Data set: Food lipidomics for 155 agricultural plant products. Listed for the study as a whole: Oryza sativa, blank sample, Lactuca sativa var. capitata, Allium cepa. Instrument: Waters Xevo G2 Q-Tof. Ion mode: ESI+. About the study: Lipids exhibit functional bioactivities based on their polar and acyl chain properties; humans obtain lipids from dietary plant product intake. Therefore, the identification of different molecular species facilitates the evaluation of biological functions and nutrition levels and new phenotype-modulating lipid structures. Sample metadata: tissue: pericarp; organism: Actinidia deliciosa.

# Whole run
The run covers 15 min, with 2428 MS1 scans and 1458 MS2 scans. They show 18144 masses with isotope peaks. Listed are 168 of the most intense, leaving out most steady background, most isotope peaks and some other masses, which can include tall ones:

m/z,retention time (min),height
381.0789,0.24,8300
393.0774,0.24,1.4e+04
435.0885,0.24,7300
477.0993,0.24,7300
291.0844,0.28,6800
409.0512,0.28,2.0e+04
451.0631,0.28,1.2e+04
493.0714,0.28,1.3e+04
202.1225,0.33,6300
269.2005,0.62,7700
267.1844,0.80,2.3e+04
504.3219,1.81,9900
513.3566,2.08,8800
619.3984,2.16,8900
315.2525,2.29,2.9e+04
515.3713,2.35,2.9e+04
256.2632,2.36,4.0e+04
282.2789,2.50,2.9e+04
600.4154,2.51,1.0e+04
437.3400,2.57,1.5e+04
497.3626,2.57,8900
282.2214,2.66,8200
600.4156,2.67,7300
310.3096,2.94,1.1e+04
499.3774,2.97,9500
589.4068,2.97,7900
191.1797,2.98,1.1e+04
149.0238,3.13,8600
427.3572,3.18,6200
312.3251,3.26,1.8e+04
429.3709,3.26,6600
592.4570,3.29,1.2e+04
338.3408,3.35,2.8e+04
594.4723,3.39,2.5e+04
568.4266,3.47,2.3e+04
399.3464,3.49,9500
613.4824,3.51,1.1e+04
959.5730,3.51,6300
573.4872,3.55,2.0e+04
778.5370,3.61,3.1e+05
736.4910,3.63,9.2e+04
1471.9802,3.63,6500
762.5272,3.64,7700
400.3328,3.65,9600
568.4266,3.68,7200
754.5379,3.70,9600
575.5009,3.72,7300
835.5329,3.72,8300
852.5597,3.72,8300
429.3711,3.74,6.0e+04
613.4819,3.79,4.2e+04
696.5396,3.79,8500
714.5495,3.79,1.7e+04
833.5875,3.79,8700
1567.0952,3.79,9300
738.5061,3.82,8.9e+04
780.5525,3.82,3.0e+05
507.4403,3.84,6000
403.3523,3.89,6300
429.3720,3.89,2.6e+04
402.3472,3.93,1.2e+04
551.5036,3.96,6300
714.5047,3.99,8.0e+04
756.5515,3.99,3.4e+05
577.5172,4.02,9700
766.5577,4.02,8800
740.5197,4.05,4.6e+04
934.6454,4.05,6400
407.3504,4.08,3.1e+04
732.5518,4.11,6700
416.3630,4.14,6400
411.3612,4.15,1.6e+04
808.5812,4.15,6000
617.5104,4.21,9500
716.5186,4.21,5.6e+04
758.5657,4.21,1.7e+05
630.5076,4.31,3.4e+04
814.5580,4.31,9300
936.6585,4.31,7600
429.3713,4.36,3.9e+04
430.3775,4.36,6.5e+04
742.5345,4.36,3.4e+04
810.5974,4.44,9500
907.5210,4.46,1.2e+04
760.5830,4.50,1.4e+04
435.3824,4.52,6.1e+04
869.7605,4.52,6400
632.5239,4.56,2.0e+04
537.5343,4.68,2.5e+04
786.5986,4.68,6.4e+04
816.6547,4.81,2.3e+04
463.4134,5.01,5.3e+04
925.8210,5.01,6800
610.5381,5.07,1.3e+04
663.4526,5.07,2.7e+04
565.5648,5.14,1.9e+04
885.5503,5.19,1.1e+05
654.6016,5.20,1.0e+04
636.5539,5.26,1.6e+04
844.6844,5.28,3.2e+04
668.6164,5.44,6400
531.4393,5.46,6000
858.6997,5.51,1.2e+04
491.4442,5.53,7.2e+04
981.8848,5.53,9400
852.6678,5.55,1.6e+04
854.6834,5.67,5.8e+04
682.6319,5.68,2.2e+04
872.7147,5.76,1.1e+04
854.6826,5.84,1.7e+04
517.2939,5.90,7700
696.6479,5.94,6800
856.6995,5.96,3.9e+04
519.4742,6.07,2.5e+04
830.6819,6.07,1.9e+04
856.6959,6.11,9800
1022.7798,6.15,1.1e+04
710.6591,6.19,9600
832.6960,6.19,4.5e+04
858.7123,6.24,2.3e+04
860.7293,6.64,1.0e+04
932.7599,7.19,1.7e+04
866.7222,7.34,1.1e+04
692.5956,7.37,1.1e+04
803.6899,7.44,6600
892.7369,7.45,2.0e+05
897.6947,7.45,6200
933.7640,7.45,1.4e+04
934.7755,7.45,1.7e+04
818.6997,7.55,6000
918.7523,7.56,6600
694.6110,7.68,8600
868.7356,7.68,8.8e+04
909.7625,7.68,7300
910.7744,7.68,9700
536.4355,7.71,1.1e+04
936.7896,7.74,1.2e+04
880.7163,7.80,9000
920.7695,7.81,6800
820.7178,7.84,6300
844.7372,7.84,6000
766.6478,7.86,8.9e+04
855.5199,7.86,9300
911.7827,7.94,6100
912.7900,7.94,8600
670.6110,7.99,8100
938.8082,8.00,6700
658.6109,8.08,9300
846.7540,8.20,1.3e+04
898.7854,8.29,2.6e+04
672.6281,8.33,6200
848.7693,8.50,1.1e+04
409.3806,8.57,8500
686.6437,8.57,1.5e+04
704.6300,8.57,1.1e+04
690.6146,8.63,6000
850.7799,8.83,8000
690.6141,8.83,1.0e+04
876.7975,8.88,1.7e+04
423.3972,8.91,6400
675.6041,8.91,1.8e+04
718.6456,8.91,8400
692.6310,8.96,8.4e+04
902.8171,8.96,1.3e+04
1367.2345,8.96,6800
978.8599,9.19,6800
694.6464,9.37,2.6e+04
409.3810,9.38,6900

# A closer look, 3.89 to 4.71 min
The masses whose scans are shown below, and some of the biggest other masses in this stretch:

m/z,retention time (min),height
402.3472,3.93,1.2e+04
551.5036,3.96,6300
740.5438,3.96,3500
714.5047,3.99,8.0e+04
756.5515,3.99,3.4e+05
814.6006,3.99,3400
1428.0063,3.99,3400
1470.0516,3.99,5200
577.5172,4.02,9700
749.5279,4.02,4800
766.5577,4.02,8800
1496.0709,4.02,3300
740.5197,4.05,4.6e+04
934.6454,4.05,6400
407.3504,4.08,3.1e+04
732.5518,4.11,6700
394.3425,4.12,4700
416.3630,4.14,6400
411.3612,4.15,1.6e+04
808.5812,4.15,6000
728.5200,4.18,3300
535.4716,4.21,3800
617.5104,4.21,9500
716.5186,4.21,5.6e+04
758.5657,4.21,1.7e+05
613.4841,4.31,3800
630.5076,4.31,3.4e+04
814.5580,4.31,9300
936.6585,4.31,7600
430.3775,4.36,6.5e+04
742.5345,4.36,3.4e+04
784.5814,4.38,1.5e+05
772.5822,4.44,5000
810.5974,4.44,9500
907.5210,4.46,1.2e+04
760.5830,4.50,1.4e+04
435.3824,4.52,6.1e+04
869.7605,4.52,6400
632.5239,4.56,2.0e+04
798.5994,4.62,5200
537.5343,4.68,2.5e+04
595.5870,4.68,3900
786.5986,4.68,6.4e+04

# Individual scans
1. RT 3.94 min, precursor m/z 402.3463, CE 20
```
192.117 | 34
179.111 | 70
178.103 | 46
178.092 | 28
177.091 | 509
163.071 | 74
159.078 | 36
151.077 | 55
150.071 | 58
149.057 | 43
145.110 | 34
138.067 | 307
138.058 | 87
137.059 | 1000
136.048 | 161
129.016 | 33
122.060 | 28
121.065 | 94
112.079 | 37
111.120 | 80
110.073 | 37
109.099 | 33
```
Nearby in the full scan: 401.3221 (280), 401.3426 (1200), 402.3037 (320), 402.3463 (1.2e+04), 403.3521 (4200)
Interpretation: Tentative formulas, best first: C25H44N3O+, score 0.18.

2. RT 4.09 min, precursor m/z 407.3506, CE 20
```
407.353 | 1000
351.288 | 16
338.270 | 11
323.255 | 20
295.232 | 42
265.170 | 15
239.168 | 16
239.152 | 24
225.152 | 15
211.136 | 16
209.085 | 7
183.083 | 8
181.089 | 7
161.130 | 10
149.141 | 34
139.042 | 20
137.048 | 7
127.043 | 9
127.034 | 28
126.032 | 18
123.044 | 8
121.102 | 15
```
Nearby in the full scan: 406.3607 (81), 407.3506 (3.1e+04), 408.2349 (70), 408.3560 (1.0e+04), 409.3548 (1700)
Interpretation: Neutral losses: C4H8 to 351.288. By mass alone: 149.141 C5H17N4O+, 121.102 C9H13+.

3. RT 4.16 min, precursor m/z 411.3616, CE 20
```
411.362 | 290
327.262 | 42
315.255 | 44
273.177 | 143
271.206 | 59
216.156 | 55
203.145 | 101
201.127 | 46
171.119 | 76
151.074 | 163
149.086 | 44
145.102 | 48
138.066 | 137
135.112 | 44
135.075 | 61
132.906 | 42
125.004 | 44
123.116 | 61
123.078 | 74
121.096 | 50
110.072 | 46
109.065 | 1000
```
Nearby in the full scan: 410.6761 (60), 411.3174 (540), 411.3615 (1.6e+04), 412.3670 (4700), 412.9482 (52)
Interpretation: Best ion formula, uncertain: C29H47O+. Another ion of the same compound would help confirm this.
Annotated peaks:
  411.362 = C29H47O+ precursor
  271.206 = C19H27O+
  201.127 = C14H17O+
  145.102 = C11H13+
  123.116 = C9H15+
  109.065 = C7H9O+

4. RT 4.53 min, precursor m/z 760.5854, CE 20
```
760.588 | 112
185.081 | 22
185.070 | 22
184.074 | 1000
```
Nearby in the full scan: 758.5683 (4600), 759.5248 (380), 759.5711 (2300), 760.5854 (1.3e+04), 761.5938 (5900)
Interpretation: Probably PC 34:1, C42H82NO8P, as [M+H]+.

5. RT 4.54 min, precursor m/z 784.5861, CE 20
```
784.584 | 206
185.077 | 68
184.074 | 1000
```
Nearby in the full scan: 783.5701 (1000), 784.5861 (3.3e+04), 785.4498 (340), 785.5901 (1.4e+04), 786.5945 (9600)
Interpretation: Ion C44H83NO8P+, likely [M+H]+ of C44H82NO8P; structure open.
Annotated peaks:
  784.584 = C44H83NO8P+ precursor
  184.074 = C5H15NO4P+

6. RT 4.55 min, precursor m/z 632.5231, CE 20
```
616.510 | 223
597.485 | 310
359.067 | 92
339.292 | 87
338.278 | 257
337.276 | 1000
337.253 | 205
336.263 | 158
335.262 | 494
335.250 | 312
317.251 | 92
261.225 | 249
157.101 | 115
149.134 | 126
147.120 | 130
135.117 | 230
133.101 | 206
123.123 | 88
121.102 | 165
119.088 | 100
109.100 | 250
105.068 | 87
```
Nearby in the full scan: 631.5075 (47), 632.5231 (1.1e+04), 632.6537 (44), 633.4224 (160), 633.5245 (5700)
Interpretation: Ion formula C39H70NO5+; adduct and structure open. Class: Glycerolipids. This scan alone may not settle the call.
Annotated peaks:
  597.485 = C39H65O4+ (H2O + NH3 lost)
  339.292 = C21H39O3+
  337.276 = C21H37O3+
  337.253 = C24H33O+
  317.251 = C21H33O2+
  157.101 = C12H13+
  149.134 = C11H17+
  135.117 = C10H15+
  133.101 = C10H13+
  121.102 = C9H13+
  109.100 = C8H13+
  105.068 = C8H9+

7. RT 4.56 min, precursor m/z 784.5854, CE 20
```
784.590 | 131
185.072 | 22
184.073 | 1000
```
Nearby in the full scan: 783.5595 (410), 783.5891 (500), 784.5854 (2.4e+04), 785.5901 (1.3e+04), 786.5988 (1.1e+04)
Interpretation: Ion C44H83NO8P+, likely [M+H]+ of C44H82NO8P; structure open.
Annotated peaks:
  784.590 = C44H83NO8P+ precursor
  184.073 = C5H15NO4P+

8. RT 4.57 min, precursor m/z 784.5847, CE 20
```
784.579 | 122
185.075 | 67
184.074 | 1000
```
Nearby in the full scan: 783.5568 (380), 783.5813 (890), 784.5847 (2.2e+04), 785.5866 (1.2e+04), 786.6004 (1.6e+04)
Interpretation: Ion C44H83NO8P+, likely [M+H]+ of C44H82NO8P; structure open. Class: Glycerophospholipids.
Annotated peaks:
  784.579 = C44H83NO8P+ precursor
  184.074 = C5H15NO4P+

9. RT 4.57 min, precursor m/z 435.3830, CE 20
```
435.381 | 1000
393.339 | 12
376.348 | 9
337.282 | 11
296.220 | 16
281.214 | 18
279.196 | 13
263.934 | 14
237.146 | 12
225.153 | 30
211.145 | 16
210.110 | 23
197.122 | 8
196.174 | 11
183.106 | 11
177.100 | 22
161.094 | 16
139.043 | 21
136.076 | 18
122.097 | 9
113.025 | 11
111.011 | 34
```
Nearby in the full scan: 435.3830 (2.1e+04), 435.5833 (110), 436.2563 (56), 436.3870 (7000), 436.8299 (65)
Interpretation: Neutral losses: C3H6 to 393.339. By mass alone: 122.097 C8H12N+, 113.025 C5H5O3+.

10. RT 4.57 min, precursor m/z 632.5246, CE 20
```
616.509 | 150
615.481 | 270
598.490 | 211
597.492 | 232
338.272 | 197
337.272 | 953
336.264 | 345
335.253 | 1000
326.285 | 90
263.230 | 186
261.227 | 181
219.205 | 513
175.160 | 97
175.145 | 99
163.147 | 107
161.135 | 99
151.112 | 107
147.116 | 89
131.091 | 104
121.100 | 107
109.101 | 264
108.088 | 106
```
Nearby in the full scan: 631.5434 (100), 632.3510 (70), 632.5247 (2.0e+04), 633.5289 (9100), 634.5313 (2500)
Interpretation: Ion formula C39H70NO5+; adduct and structure open. Class: Glycerolipids.
Annotated peaks:
  598.490 = C38H64NO4+
  597.492 = C39H65O4+ (H2O + NH3 lost)
  337.272 = C21H37O3+
  326.285 = C23H36N+
  163.147 = C12H19+
  151.112 = C10H15O+
  147.116 = C11H15+
  121.100 = C9H13+
  109.101 = C8H13+

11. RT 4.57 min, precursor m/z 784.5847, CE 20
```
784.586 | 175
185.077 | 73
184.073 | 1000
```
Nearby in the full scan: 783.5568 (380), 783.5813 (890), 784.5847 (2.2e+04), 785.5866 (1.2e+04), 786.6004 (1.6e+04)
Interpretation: Ion C44H83NO8P+, likely [M+H]+ of C44H82NO8P; structure open.
Annotated peaks:
  784.586 = C44H83NO8P+ precursor
  184.073 = C5H15NO4P+

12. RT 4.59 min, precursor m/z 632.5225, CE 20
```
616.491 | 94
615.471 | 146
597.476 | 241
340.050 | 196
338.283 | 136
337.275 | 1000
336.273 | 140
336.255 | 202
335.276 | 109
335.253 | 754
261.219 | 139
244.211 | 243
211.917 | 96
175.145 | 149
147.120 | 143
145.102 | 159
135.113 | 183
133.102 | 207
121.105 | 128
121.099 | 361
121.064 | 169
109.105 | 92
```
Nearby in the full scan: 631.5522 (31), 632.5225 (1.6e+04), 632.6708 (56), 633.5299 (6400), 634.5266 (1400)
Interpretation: Ion C39H70NO5+, likely [M+NH4]+ of C39H66O5; structure open.

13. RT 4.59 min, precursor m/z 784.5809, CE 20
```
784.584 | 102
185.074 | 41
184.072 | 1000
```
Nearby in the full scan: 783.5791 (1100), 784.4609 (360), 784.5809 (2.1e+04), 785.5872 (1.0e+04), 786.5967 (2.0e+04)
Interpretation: Ion C44H83NO8P+, likely [M+H]+ of C44H82NO8P; structure open. Class: Glycerophospholipids.
Annotated peaks:
  784.584 = C44H83NO8P+ precursor
  184.072 = C5H15NO4P+

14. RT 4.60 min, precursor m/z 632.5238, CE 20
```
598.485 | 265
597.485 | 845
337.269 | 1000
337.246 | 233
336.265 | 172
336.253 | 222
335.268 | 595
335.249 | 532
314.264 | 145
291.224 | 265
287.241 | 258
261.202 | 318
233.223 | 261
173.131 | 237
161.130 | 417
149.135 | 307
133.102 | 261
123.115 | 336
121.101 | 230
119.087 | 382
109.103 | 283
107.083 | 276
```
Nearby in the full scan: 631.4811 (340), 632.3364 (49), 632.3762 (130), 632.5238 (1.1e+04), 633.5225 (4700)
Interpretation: Best ion formula, uncertain: C39H70NO5+. Much of the strong signal is not assigned to this ion.

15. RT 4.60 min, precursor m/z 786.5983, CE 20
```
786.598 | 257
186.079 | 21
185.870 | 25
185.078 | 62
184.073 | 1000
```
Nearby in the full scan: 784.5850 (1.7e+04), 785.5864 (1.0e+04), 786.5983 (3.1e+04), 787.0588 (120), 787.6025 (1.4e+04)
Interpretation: Best ion formula, uncertain: C44H85NO8P+. Class: Glycerophospholipids.
Annotated peaks:
  786.598 = C44H85NO8P+ precursor
  184.073 = C5H15NO4P+

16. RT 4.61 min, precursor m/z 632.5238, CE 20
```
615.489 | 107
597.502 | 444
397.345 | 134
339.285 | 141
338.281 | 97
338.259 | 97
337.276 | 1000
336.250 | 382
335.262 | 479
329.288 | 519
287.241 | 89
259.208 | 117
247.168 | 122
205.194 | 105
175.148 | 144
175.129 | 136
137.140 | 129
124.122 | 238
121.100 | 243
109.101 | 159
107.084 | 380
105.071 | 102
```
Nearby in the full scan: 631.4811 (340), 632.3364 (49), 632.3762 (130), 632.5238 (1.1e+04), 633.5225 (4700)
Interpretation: Best ion formula, uncertain: C39H70NO5+. Class: Glycerolipids.
Annotated peaks:
  397.345 = C28H45O+
  336.250 = C20H34NO3+
  259.208 = C18H27O+
  247.168 = C16H23O2+
  205.194 = C15H25+
  175.148 = C13H19+
  121.100 = C9H13+
  109.101 = C8H13+
  107.084 = C8H11+
  105.071 = C8H9+

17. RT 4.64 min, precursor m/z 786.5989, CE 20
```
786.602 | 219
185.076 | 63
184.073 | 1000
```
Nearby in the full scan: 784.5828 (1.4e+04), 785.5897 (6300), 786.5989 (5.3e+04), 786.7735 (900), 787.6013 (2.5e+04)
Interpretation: Ion formula C44H85NO8P+; adduct and structure open. Class: Glycerophospholipids. This scan alone may not settle the call.
Annotated peaks:
  786.602 = C44H85NO8P+ precursor
  184.073 = C5H15NO4P+

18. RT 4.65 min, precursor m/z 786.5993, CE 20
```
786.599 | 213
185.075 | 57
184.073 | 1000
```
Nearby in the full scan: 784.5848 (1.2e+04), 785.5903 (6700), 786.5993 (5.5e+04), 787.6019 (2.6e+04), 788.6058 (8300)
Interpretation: Best ion formula, uncertain: C44H85NO8P+. Class: Glycerophospholipids.
Annotated peaks:
  786.599 = C44H85NO8P+ precursor
  184.073 = C5H15NO4P+

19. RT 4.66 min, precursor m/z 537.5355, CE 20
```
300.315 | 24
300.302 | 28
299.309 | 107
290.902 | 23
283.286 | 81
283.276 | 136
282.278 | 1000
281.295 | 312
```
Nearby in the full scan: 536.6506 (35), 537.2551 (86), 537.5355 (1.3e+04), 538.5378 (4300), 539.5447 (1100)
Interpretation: Tentatively N-[2-(hexadecanoylamino)ethyl]hexadecanamide, CCCCCCCCCCCCCCCC(=O)NCCNC(=O)CCCCCCCCCCCCCCC or a related isomer (C34H68N2O2, [M+H]+). Class: Fatty Acyls.
Annotated peaks:
  299.309 = C18H39N2O+
  283.276 = C17H35N2O+
  282.278 = C18H36NO+
  281.295 = C18H37N2+

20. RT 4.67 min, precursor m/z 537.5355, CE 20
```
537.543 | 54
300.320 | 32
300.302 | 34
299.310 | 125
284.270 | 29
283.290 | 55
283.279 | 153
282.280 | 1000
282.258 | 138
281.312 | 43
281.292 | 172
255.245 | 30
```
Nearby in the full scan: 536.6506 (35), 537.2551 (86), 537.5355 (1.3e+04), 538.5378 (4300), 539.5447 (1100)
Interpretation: Tentatively N-[2-(hexadecanoylamino)ethyl]hexadecanamide, CCCCCCCCCCCCCCCC(=O)NCCNC(=O)CCCCCCCCCCCCCCC or a related isomer (C34H68N2O2, [M+H]+). Class: Fatty Acyls.
Annotated peaks:
  282.280 = C18H36NO+
  281.292 = C18H37N2+

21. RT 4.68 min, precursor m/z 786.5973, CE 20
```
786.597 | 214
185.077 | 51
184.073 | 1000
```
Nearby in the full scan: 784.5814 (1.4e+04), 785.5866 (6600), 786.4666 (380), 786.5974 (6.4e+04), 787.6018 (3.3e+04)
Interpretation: Best ion formula, uncertain: C44H85NO8P+. Class: Glycerophospholipids.
Annotated peaks:
  786.597 = C44H85NO8P+ precursor
  184.073 = C5H15NO4P+

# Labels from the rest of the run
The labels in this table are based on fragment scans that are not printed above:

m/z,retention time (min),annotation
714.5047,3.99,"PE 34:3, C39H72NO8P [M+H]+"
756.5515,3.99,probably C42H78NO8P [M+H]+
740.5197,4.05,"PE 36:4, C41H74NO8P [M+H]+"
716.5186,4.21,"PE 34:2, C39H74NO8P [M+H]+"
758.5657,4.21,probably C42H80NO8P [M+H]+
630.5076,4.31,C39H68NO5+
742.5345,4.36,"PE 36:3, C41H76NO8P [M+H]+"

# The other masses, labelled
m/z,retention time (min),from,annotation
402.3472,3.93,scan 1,unlabelled
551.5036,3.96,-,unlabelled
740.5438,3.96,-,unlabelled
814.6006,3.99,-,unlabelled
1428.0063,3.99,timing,probably [2M+H]+ of the molecule that gives 714.5047 (PE 34:3)
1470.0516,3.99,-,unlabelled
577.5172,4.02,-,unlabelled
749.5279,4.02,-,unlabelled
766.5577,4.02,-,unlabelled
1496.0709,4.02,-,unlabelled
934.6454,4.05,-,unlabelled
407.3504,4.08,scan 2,unlabelled
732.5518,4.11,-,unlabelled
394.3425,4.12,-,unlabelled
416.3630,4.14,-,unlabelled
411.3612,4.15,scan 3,tentatively C29H47O+
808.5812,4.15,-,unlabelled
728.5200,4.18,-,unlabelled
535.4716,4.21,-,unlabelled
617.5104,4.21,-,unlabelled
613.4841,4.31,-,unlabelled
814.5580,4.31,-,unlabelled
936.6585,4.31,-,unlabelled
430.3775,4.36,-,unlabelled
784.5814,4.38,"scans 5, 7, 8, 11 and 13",probably C44H82NO8P [M+H]+
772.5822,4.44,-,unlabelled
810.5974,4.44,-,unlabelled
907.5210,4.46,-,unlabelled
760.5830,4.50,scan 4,"likely PC 34:1, C42H82NO8P [M+H]+"
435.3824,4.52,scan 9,unlabelled
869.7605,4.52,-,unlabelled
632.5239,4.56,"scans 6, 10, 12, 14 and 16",probably C39H66O5 [M+NH4]+
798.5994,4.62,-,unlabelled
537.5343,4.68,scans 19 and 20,"tentatively N-[2-(hexadecanoylamino)ethyl]hexadecanamide or an isomer, C34H68N2O2 [M+H]+, usually a lab contaminant"
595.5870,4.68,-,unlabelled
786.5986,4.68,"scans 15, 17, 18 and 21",tentatively C44H85NO8P+

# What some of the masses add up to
- At 3.99 min, 2 masses probably come from one molecule, PE 34:3 (C39H72NO8P): 714.5047 [M+H]+ and 1428.0063 [2M+H]+.